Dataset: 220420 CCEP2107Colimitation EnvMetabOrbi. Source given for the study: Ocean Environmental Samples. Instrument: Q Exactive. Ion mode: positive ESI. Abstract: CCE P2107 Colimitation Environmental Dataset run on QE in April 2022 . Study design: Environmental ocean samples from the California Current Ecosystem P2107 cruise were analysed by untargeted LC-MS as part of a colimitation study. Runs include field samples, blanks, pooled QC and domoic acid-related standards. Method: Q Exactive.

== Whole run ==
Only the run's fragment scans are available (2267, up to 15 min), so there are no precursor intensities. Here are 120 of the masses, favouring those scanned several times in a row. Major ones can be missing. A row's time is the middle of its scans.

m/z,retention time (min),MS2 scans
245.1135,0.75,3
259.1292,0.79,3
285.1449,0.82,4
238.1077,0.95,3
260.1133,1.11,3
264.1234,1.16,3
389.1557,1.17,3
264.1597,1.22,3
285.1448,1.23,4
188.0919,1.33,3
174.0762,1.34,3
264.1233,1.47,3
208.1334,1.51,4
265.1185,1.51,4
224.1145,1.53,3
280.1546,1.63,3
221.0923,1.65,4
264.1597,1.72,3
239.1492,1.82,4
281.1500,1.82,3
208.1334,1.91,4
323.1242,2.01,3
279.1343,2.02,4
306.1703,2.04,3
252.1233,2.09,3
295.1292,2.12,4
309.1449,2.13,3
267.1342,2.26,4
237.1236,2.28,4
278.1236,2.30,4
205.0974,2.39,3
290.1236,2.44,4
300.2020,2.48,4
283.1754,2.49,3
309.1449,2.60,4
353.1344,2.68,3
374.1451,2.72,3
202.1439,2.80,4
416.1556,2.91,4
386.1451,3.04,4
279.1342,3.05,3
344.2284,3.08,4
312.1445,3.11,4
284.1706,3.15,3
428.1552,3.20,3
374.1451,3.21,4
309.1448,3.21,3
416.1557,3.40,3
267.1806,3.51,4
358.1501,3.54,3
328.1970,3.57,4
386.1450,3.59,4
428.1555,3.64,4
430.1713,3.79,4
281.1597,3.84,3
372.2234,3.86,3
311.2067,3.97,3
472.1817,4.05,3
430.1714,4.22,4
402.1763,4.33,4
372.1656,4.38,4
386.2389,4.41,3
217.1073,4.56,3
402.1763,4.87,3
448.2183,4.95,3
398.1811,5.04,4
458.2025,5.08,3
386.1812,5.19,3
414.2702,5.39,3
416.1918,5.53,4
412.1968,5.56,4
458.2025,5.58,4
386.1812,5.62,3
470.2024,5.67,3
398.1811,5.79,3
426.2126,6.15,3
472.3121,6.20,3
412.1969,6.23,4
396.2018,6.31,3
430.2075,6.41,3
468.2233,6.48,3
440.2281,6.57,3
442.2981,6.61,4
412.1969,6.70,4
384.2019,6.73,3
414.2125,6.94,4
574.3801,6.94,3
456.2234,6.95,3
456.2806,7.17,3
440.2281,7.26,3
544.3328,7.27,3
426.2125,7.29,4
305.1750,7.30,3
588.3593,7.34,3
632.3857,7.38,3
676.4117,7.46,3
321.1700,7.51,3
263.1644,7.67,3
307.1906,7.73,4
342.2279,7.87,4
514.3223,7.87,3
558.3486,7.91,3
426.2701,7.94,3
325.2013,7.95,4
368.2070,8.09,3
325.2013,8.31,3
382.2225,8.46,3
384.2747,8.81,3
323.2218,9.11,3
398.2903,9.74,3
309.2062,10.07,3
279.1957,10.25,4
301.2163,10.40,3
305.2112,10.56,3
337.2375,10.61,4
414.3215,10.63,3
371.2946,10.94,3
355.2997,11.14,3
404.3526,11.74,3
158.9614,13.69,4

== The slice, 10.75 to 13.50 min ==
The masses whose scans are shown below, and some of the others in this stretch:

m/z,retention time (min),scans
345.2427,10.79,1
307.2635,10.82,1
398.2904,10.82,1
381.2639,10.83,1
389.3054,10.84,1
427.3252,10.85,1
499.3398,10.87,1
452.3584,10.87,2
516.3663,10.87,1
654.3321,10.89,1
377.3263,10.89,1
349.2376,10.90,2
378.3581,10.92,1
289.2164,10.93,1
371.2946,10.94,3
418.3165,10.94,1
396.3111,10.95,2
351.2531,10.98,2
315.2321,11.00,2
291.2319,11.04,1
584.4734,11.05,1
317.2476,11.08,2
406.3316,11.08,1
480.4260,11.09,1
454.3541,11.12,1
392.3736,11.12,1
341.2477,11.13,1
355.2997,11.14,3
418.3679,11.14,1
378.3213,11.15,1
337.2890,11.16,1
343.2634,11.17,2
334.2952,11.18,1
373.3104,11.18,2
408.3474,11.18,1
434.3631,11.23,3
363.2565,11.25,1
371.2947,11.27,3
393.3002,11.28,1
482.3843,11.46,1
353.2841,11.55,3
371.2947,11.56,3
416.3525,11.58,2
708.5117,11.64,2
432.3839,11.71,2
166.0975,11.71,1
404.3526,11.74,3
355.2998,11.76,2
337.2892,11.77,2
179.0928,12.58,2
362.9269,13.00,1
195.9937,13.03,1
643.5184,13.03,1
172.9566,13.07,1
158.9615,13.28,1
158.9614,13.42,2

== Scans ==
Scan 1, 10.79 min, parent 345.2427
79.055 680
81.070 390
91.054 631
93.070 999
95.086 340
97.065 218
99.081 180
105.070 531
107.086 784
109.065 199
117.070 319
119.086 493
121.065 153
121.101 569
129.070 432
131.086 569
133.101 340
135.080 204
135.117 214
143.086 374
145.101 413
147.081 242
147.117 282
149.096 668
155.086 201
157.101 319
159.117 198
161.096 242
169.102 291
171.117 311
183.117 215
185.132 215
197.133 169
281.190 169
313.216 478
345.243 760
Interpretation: Ion formula C22H33O3+; adduct and structure open.
Peak formulas, by exact mass:
345.243 C22H33O3+ precursor
313.216 C21H29O2+
281.190 C20H25O+
197.133 C15H17+
185.132 C14H17+
183.117 C14H15+
171.117 C13H15+
169.102 C13H13+
161.096 C11H13O+
159.117 C12H15+
157.101 C12H13+
155.086 C12H11+
149.096 C10H13O+
147.117 C11H15+
147.081 C10H11O+
145.101 C11H13+
143.086 C11H11+
135.117 C10H15+
135.080 C9H11O+
133.101 C10H13+
131.086 C10H11+
129.070 C10H9+
121.101 C9H13+
121.065 C8H9O+
119.086 C9H11+
117.070 C9H9+
109.065 C7H9O+
107.086 C8H11+
105.070 C8H9+
99.081 C6H11O+
97.065 C6H9O+
95.086 C7H11+
93.070 C7H9+
91.054 C7H7+
81.070 C6H9+
79.055 C6H7+

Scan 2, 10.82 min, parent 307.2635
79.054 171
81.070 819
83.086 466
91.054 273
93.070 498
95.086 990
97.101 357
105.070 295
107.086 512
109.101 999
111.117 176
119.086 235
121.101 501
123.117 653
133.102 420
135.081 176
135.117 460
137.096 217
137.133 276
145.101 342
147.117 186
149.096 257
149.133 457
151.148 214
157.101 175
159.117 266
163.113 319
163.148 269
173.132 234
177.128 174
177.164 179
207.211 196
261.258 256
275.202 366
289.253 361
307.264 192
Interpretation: Ion C20H35O2+, likely [M+H]+ of C20H34O2; structure open.
Peak formulas, by exact mass:
307.264 C20H35O2+ precursor
289.253 C20H33O+
261.258 C19H33+
207.211 C15H27+
177.164 C13H21+
177.128 C12H17O+
163.148 C12H19+
163.113 C11H15O+
159.117 C12H15+
157.101 C12H13+
151.148 C11H19+
149.133 C11H17+
149.096 C10H13O+
147.117 C11H15+
145.101 C11H13+
137.133 C10H17+
137.096 C9H13O+
135.117 C10H15+
135.081 C9H11O+
133.102 C10H13+
123.117 C9H15+
121.101 C9H13+
119.086 C9H11+
111.117 C8H15+
109.101 C8H13+
107.086 C8H11+
105.070 C8H9+
97.101 C7H13+
95.086 C7H11+
93.070 C7H9+
91.054 C7H7+
83.086 C6H11+
81.070 C6H9+
79.054 C6H7+

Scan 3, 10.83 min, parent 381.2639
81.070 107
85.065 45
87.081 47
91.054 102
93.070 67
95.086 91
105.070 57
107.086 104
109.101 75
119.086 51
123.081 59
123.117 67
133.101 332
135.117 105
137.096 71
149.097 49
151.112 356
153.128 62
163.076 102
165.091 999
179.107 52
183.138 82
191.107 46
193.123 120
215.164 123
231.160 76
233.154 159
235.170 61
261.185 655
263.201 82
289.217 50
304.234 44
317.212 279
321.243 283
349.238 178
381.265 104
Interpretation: Ion formula probably C22H37O5+.
Peak formulas, by exact mass:
381.265 C22H37O5+ precursor
349.238 C21H33O4+
321.243 C20H33O3+
317.212 C20H29O3+
289.217 C19H29O2+
263.201 C17H27O2+
261.185 C17H25O2+
235.170 C15H23O2+
233.154 C15H21O2+
231.160 C12H23O4+
215.164 C12H23O3+
193.123 C12H17O2+
191.107 C12H15O2+
183.138 C11H19O2+
179.107 C11H15O2+
165.091 C10H13O2+
163.076 C10H11O2+
153.128 C10H17O+
151.112 C10H15O+
149.097 C10H13O+
137.096 C9H13O+
135.117 C10H15+
133.101 C10H13+
123.117 C9H15+
123.081 C8H11O+
119.086 C9H11+
109.101 C8H13+
107.086 C8H11+
105.070 C8H9+
95.086 C7H11+
93.070 C7H9+
91.054 C7H7+
87.081 C5H11O+
85.065 C5H9O+
81.070 C6H9+

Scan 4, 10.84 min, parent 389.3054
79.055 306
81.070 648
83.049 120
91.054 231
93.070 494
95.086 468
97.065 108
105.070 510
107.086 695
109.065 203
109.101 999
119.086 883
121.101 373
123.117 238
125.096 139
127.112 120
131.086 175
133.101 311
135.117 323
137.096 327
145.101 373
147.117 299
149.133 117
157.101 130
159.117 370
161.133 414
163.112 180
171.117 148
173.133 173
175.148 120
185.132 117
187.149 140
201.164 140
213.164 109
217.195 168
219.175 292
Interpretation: Ion C25H41O3+, likely [M+H]+ of C25H40O3; structure open.
Peak formulas, by exact mass:
219.175 C15H23O+
217.195 C16H25+
213.164 C16H21+
201.164 C15H21+
187.149 C14H19+
185.132 C14H17+
175.148 C13H19+
173.133 C13H17+
171.117 C13H15+
163.112 C11H15O+
161.133 C12H17+
159.117 C12H15+
157.101 C12H13+
149.133 C11H17+
147.117 C11H15+
145.101 C11H13+
137.096 C9H13O+
135.117 C10H15+
133.101 C10H13+
131.086 C10H11+
127.112 C8H15O+
125.096 C8H13O+
123.117 C9H15+
121.101 C9H13+
119.086 C9H11+
109.101 C8H13+
109.065 C7H9O+
107.086 C8H11+
105.070 C8H9+
97.065 C6H9O+
95.086 C7H11+
93.070 C7H9+
91.054 C7H7+
83.049 C5H7O+
81.070 C6H9+
79.055 C6H7+

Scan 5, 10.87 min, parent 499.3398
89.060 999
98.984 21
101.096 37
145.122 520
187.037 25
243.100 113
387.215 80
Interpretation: Ion C24H52O8P+, likely [M+H]+ of C24H51O8P; structure open. Likely class: Organic phosphoric acids and derivatives.
Peak formulas, by exact mass:
387.215 C16H36O8P+
243.100 C8H20O6P+
145.122 C8H17O2+
89.060 C4H9O2+

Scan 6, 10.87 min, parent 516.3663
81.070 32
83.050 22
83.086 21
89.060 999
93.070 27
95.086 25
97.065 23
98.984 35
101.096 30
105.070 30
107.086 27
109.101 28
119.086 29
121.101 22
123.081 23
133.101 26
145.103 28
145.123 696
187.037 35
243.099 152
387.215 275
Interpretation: Appears at about the same time as scan 5, and together they fit one molecule, C24H51O8P, as [M+H]+ there and [M+NH4]+ here. So this ion is probably C24H55NO8P+.
Peak formulas, by exact mass:
387.215 C16H36O8P+
243.099 C8H20O6P+
145.123 C8H17O2+
89.060 C4H9O2+

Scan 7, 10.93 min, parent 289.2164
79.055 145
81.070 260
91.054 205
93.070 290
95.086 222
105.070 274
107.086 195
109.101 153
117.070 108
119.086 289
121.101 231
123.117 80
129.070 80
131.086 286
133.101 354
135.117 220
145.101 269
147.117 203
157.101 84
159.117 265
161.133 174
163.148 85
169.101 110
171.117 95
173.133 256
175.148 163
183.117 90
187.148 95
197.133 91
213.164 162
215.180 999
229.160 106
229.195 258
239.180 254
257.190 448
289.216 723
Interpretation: Ion formula C19H29O2+; adduct and structure open.
Peak formulas, by exact mass:
289.216 C19H29O2+ precursor
257.190 C18H25O+
239.180 C18H23+
229.195 C17H25+
229.160 C16H21O+
215.180 C16H23+
213.164 C16H21+
187.148 C14H19+
175.148 C13H19+
173.133 C13H17+
171.117 C13H15+
163.148 C12H19+
161.133 C12H17+
159.117 C12H15+
157.101 C12H13+
147.117 C11H15+
145.101 C11H13+
135.117 C10H15+
133.101 C10H13+
131.086 C10H11+
129.070 C10H9+
123.117 C9H15+
121.101 C9H13+
119.086 C9H11+
117.070 C9H9+
109.101 C8H13+
107.086 C8H11+
105.070 C8H9+
95.086 C7H11+
93.070 C7H9+
91.054 C7H7+
81.070 C6H9+
79.055 C6H7+

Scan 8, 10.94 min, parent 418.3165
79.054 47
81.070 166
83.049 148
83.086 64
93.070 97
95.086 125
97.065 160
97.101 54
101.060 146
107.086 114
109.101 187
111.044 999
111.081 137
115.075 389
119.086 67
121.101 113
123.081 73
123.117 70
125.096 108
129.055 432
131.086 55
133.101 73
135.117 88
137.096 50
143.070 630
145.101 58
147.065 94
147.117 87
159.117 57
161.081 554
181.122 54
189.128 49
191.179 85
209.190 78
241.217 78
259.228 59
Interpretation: Ion C22H44NO6+, likely [M+NH4]+ of C22H40O6; structure open. Likely class: Fatty Acyls.
Peak formulas, by exact mass:
259.228 C15H31O3+
241.217 C15H29O2+
209.190 C14H25O+
191.179 C14H23+
189.128 C13H17O+
181.122 C11H17O2+
161.081 C7H13O4+
159.117 C12H15+
147.117 C11H15+
147.065 C6H11O4+
145.101 C11H13+
143.070 C7H11O3+
137.096 C9H13O+
135.117 C10H15+
133.101 C10H13+
131.086 C10H11+
129.055 C6H9O3+
125.096 C8H13O+
123.117 C9H15+
123.081 C8H11O+
121.101 C9H13+
119.086 C9H11+
115.075 C6H11O2+
111.081 C7H11O+
111.044 C6H7O2+
109.101 C8H13+
107.086 C8H11+
101.060 C5H9O2+
97.101 C7H13+
97.065 C6H9O+
95.086 C7H11+
93.070 C7H9+
83.086 C6H11+
83.049 C5H7O+
81.070 C6H9+
79.054 C6H7+

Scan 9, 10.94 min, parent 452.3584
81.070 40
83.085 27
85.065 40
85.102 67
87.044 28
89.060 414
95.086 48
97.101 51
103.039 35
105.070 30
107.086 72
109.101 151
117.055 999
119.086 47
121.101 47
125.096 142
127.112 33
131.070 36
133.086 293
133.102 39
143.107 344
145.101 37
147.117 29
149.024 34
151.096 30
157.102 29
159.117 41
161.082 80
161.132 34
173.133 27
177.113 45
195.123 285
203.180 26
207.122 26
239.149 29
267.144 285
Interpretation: Ion C23H50NO7+, likely [M+NH4]+ of C23H46O7; structure open. A better scan would help confirm this.
Peak formulas, by exact mass:
267.144 C11H23O7+
195.123 C8H19O5+
177.113 C8H17O4+
161.082 C7H13O4+
159.117 C12H15+
143.107 C8H15O2+
133.086 C6H13O3+
125.096 C8H13O+
121.101 C9H13+
119.086 C9H11+
117.055 C5H9O3+
109.101 C8H13+
107.086 C8H11+
97.101 C7H13+
95.086 C7H11+
89.060 C4H9O2+
85.102 C6H13+
85.065 C5H9O+
81.070 C6H9+

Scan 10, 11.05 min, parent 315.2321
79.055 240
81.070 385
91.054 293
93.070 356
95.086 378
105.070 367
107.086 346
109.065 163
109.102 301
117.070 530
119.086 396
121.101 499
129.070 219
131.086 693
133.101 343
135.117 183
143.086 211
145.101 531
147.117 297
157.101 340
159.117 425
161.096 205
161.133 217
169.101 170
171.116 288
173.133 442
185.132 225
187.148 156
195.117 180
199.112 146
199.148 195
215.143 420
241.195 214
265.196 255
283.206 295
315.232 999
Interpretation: Tentatively the lipid FA 20:5;O methyl ester (C21H32O3, [M+H-H2O]+).
Peak formulas, by exact mass:
315.232 C21H31O2+ precursor
283.206 C20H27O+
265.196 C20H25+
241.195 C18H25+
215.143 C15H19O+
199.148 C15H19+
199.112 C14H15O+
187.148 C14H19+
185.132 C14H17+
173.133 C13H17+
171.116 C13H15+
169.101 C13H13+
161.133 C12H17+
161.096 C11H13O+
159.117 C12H15+
157.101 C12H13+
147.117 C11H15+
145.101 C11H13+
143.086 C11H11+
135.117 C10H15+
133.101 C10H13+
131.086 C10H11+
129.070 C10H9+
121.101 C9H13+
119.086 C9H11+
117.070 C9H9+
109.102 C8H13+
109.065 C7H9O+
107.086 C8H11+
105.070 C8H9+
95.086 C7H11+
93.070 C7H9+
91.054 C7H7+
81.070 C6H9+
79.055 C6H7+

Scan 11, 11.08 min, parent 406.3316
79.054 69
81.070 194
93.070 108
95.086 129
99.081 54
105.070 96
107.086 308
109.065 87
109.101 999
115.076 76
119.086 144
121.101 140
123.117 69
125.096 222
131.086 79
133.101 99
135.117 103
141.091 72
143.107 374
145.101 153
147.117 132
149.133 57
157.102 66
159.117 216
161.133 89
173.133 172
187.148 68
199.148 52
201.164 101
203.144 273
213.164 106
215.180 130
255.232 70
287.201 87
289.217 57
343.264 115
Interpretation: Ion C25H44NO3+, likely [M+NH4]+ of C25H40O3; structure open.
Peak formulas, by exact mass:
343.264 C23H35O2+
289.217 C19H29O2+
255.232 C16H31O2+
215.180 C16H23+
213.164 C16H21+
203.144 C14H19O+
201.164 C15H21+
199.148 C15H19+
187.148 C14H19+
173.133 C13H17+
161.133 C12H17+
159.117 C12H15+
157.102 C12H13+
149.133 C11H17+
147.117 C11H15+
145.101 C11H13+
143.107 C8H15O2+
141.091 C8H13O2+
135.117 C10H15+
133.101 C10H13+
131.086 C10H11+
125.096 C8H13O+
123.117 C9H15+
121.101 C9H13+
119.086 C9H11+
115.076 C6H11O2+
109.101 C8H13+
109.065 C7H9O+
107.086 C8H11+
105.070 C8H9+
99.081 C6H11O+
95.086 C7H11+
93.070 C7H9+
81.070 C6H9+
79.054 C6H7+

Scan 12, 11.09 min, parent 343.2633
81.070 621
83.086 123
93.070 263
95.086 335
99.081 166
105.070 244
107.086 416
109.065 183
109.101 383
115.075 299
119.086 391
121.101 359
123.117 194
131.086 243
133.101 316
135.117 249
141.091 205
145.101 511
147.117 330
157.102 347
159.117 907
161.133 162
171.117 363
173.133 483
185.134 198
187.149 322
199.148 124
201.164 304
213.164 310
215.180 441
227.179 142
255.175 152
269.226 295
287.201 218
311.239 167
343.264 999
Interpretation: Ion formula C23H35O2+; adduct and structure open.
Peak formulas, by exact mass:
343.264 C23H35O2+ precursor
287.201 C19H27O2+
269.226 C20H29+
255.175 C18H23O+
227.179 C17H23+
215.180 C16H23+
213.164 C16H21+
201.164 C15H21+
199.148 C15H19+
187.149 C14H19+
185.134 C14H17+
173.133 C13H17+
171.117 C13H15+
161.133 C12H17+
159.117 C12H15+
157.102 C12H13+
147.117 C11H15+
145.101 C11H13+
141.091 C8H13O2+
135.117 C10H15+
133.101 C10H13+
131.086 C10H11+
123.117 C9H15+
121.101 C9H13+
119.086 C9H11+
115.075 C6H11O2+
109.101 C8H13+
109.065 C7H9O+
107.086 C8H11+
105.070 C8H9+
99.081 C6H11O+
95.086 C7H11+
93.070 C7H9+
83.086 C6H11+
81.070 C6H9+

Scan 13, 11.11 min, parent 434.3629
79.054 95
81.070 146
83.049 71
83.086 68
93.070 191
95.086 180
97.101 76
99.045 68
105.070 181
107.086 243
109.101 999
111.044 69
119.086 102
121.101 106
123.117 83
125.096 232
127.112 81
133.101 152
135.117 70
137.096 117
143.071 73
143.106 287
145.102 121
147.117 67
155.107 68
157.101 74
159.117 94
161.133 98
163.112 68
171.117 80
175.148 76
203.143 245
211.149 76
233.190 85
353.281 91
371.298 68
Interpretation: Ion C27H48NO3+, likely [M+NH4]+ of C27H44O3; structure open.
Peak formulas, by exact mass:
233.190 C16H25O+
211.149 C16H19+
203.143 C14H19O+
175.148 C13H19+
171.117 C13H15+
163.112 C11H15O+
161.133 C12H17+
159.117 C12H15+
157.101 C12H13+
155.107 C9H15O2+
147.117 C11H15+
145.102 C11H13+
143.106 C8H15O2+
143.071 C7H11O3+
137.096 C9H13O+
135.117 C10H15+
133.101 C10H13+
127.112 C8H15O+
125.096 C8H13O+
123.117 C9H15+
121.101 C9H13+
119.086 C9H11+
111.044 C6H7O2+
109.101 C8H13+
107.086 C8H11+
105.070 C8H9+
99.045 C5H7O2+
97.101 C7H13+
95.086 C7H11+
93.070 C7H9+
83.086 C6H11+
83.049 C5H7O+
81.070 C6H9+
79.054 C6H7+

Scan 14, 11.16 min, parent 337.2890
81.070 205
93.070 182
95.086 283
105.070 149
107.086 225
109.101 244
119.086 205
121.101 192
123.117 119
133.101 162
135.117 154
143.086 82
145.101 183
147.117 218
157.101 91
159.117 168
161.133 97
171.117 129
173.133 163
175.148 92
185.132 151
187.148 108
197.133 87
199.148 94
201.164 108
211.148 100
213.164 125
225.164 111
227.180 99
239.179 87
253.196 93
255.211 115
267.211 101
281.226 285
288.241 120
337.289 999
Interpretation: Ion formula probably C25H37+.
Peak formulas, by exact mass:
337.289 C25H37+ precursor
281.226 C21H29+
267.211 C20H27+
255.211 C19H27+
239.179 C18H23+
227.180 C17H23+
225.164 C17H21+
213.164 C16H21+
211.148 C16H19+
201.164 C15H21+
199.148 C15H19+
197.133 C15H17+
187.148 C14H19+
185.132 C14H17+
175.148 C13H19+
173.133 C13H17+
171.117 C13H15+
161.133 C12H17+
159.117 C12H15+
157.101 C12H13+
147.117 C11H15+
145.101 C11H13+
143.086 C11H11+
135.117 C10H15+
133.101 C10H13+
123.117 C9H15+
121.101 C9H13+
119.086 C9H11+
109.101 C8H13+
107.086 C8H11+
105.070 C8H9+
95.086 C7H11+
93.070 C7H9+
81.070 C6H9+

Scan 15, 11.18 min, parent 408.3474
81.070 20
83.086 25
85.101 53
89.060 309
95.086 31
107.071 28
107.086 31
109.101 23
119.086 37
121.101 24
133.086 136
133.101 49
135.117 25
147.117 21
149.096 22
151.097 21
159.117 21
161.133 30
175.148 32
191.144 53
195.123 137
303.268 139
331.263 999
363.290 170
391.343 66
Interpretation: Ion formula probably C25H46NO3+.
Peak formulas, by exact mass:
363.290 C23H39O3+
331.263 C22H35O2+
303.268 C21H35O+
191.144 C13H19O+
133.101 C10H13+
85.101 C6H13+

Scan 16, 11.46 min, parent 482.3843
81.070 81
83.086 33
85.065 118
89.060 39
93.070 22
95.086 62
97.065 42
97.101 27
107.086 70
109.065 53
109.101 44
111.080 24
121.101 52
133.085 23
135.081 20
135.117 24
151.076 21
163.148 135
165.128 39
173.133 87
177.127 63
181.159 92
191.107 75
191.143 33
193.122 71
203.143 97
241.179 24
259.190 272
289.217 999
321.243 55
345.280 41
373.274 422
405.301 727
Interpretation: Ion formula probably C28H52NO5+. This ion alone may not settle the call. Some main peaks are unassigned, so the spectrum may be mixed.

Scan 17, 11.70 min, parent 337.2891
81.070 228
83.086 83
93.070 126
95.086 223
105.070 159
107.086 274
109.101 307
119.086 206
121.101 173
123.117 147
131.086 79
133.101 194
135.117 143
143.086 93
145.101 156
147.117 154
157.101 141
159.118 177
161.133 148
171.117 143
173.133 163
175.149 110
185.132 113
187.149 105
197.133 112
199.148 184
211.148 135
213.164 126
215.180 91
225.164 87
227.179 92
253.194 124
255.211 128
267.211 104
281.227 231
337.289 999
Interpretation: Ion formula probably C25H37+.
Peak formulas, by exact mass:
337.289 C25H37+ precursor
281.227 C21H29+
267.211 C20H27+
255.211 C19H27+
253.194 C19H25+
227.179 C17H23+
225.164 C17H21+
215.180 C16H23+
213.164 C16H21+
211.148 C16H19+
199.148 C15H19+
197.133 C15H17+
187.149 C14H19+
185.132 C14H17+
175.149 C13H19+
173.133 C13H17+
171.117 C13H15+
161.133 C12H17+
159.118 C12H15+
157.101 C12H13+
147.117 C11H15+
145.101 C11H13+
143.086 C11H11+
135.117 C10H15+
133.101 C10H13+
131.086 C10H11+
123.117 C9H15+
121.101 C9H13+
119.086 C9H11+
109.101 C8H13+
107.086 C8H11+
105.070 C8H9+
95.086 C7H11+
93.070 C7H9+
83.086 C6H11+
81.070 C6H9+

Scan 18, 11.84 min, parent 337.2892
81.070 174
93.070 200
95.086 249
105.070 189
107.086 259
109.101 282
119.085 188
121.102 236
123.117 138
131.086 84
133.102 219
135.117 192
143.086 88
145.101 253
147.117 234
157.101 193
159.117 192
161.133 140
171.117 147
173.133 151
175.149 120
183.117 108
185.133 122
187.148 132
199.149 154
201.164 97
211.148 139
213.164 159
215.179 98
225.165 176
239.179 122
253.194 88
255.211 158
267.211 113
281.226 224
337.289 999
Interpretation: Ion formula probably C25H37+.
Peak formulas, by exact mass:
337.289 C25H37+ precursor
281.226 C21H29+
267.211 C20H27+
255.211 C19H27+
253.194 C19H25+
239.179 C18H23+
225.165 C17H21+
215.179 C16H23+
213.164 C16H21+
211.148 C16H19+
201.164 C15H21+
199.149 C15H19+
187.148 C14H19+
185.133 C14H17+
183.117 C14H15+
175.149 C13H19+
173.133 C13H17+
171.117 C13H15+
161.133 C12H17+
159.117 C12H15+
157.101 C12H13+
147.117 C11H15+
145.101 C11H13+
143.086 C11H11+
135.117 C10H15+
133.102 C10H13+
131.086 C10H11+
123.117 C9H15+
121.102 C9H13+
119.085 C9H11+
109.101 C8H13+
107.086 C8H11+
105.070 C8H9+
95.086 C7H11+
93.070 C7H9+
81.070 C6H9+

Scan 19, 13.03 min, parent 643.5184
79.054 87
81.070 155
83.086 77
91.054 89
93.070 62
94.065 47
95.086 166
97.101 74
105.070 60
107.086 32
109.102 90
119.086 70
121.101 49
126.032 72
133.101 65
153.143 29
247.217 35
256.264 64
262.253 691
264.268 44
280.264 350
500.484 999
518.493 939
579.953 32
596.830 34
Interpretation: Tentatively CCCCCCCCCC=CCCC=CC(O)C(COP(=O)(O)CCN)NC(=O)CCCCCCCCCCCCCCC or a related isomer (C36H71N2O5P, [M+H]+).
Peak formulas, by exact mass:
518.493 C34H64NO2+
500.484 C34H62NO+
280.264 C18H34NO+
264.268 C18H34N+
262.253 C18H32N+
256.264 C16H34NO+
133.101 C10H13+
126.032 C2H9NO3P+
121.101 C9H13+
119.086 C9H11+
109.102 C8H13+
105.070 C8H9+
97.101 C7H13+
95.086 C7H11+
94.065 C6H8N+
93.070 C7H9+
91.054 C7H7+
83.086 C6H11+
81.070 C6H9+
79.054 C6H7+

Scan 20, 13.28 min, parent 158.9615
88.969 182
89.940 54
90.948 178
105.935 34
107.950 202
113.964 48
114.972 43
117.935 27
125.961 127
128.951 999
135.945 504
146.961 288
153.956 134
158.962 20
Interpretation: Likely salt cluster ion.

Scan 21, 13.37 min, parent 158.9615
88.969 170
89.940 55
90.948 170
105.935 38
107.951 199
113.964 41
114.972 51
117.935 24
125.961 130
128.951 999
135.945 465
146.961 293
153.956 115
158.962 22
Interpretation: Likely salt cluster ion.

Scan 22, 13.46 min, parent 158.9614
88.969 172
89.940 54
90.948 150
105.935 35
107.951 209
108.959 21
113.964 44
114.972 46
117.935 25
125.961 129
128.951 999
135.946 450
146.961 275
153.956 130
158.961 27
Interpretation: Likely salt cluster ion.

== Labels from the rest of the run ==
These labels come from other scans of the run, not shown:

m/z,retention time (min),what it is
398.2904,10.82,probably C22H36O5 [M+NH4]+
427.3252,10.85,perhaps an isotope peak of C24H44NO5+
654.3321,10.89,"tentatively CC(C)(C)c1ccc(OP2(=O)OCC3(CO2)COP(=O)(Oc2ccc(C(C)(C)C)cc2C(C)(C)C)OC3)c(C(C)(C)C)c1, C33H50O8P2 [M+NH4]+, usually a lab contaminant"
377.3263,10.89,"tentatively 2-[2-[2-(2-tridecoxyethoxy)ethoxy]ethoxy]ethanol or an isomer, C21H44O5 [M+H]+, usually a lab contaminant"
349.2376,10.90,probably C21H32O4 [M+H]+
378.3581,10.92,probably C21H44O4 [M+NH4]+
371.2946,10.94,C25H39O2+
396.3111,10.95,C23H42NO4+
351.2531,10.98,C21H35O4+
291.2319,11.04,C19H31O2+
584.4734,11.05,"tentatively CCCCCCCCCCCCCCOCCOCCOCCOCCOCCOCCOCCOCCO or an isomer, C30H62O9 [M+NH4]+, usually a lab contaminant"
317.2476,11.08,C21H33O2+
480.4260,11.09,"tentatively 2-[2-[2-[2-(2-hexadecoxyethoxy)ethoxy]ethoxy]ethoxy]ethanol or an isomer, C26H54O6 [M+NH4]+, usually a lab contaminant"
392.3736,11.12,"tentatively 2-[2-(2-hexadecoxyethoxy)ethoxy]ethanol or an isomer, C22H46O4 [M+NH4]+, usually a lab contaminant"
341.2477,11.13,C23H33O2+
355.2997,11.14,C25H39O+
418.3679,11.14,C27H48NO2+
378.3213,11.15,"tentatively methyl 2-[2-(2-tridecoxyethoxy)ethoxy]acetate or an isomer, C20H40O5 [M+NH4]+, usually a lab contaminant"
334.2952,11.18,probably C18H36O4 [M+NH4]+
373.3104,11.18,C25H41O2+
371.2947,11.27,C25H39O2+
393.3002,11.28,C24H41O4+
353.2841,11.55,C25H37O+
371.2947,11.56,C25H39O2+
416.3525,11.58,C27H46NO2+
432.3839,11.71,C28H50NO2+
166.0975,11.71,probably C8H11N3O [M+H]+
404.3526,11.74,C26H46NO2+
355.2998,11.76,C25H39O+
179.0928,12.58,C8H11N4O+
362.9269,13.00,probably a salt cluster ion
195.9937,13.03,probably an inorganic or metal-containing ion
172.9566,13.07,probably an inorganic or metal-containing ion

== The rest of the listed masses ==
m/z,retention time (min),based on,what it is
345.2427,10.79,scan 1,C22H33O3+
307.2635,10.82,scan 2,probably C20H34O2 [M+H]+
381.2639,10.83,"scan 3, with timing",probably [M+H]+ of the molecule that gives 398.2904 (C22H36O5)
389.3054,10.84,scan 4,probably C25H40O3 [M+H]+
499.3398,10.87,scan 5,probably C24H51O8P [M+H]+
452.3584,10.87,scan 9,probably C23H46O7 [M+NH4]+
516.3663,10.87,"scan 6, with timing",probably [M+NH4]+ of the molecule that gives 499.3398 (C24H51O8P)
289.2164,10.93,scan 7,C19H29O2+
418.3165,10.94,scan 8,probably C22H40O6 [M+NH4]+
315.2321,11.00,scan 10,"tentatively FA 20:5;O methyl ester, C21H32O3 [M+H-H2O]+"
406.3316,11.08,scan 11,probably C25H40O3 [M+NH4]+
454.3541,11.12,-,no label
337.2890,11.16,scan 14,tentatively C25H37+
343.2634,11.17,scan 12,C23H35O2+
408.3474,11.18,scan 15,tentatively C25H46NO3+
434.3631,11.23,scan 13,probably C27H44O3 [M+NH4]+
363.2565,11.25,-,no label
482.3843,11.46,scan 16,tentatively C28H52NO5+ (the spectrum may be mixed)
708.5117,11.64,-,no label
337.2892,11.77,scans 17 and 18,tentatively C25H37+
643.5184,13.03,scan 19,"tentatively CCCCCCCCCC=CCCC=CC(O)C(COP(=O)(O)CCN)NC(=O)CCCCCCCCCCCCCCC or an isomer, C36H71N2O5P [M+H]+"
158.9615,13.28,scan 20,probably a salt cluster ion
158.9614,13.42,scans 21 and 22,probably a salt cluster ion

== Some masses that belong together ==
- At 10.82 min, 2 masses probably come from one molecule, C22H36O5: 398.2904 [M+NH4]+ and 381.2639 [M+H]+.
- At 10.87 min, 2 masses probably come from one molecule, C24H51O8P: 499.3398 [M+H]+ and 516.3663 [M+NH4]+.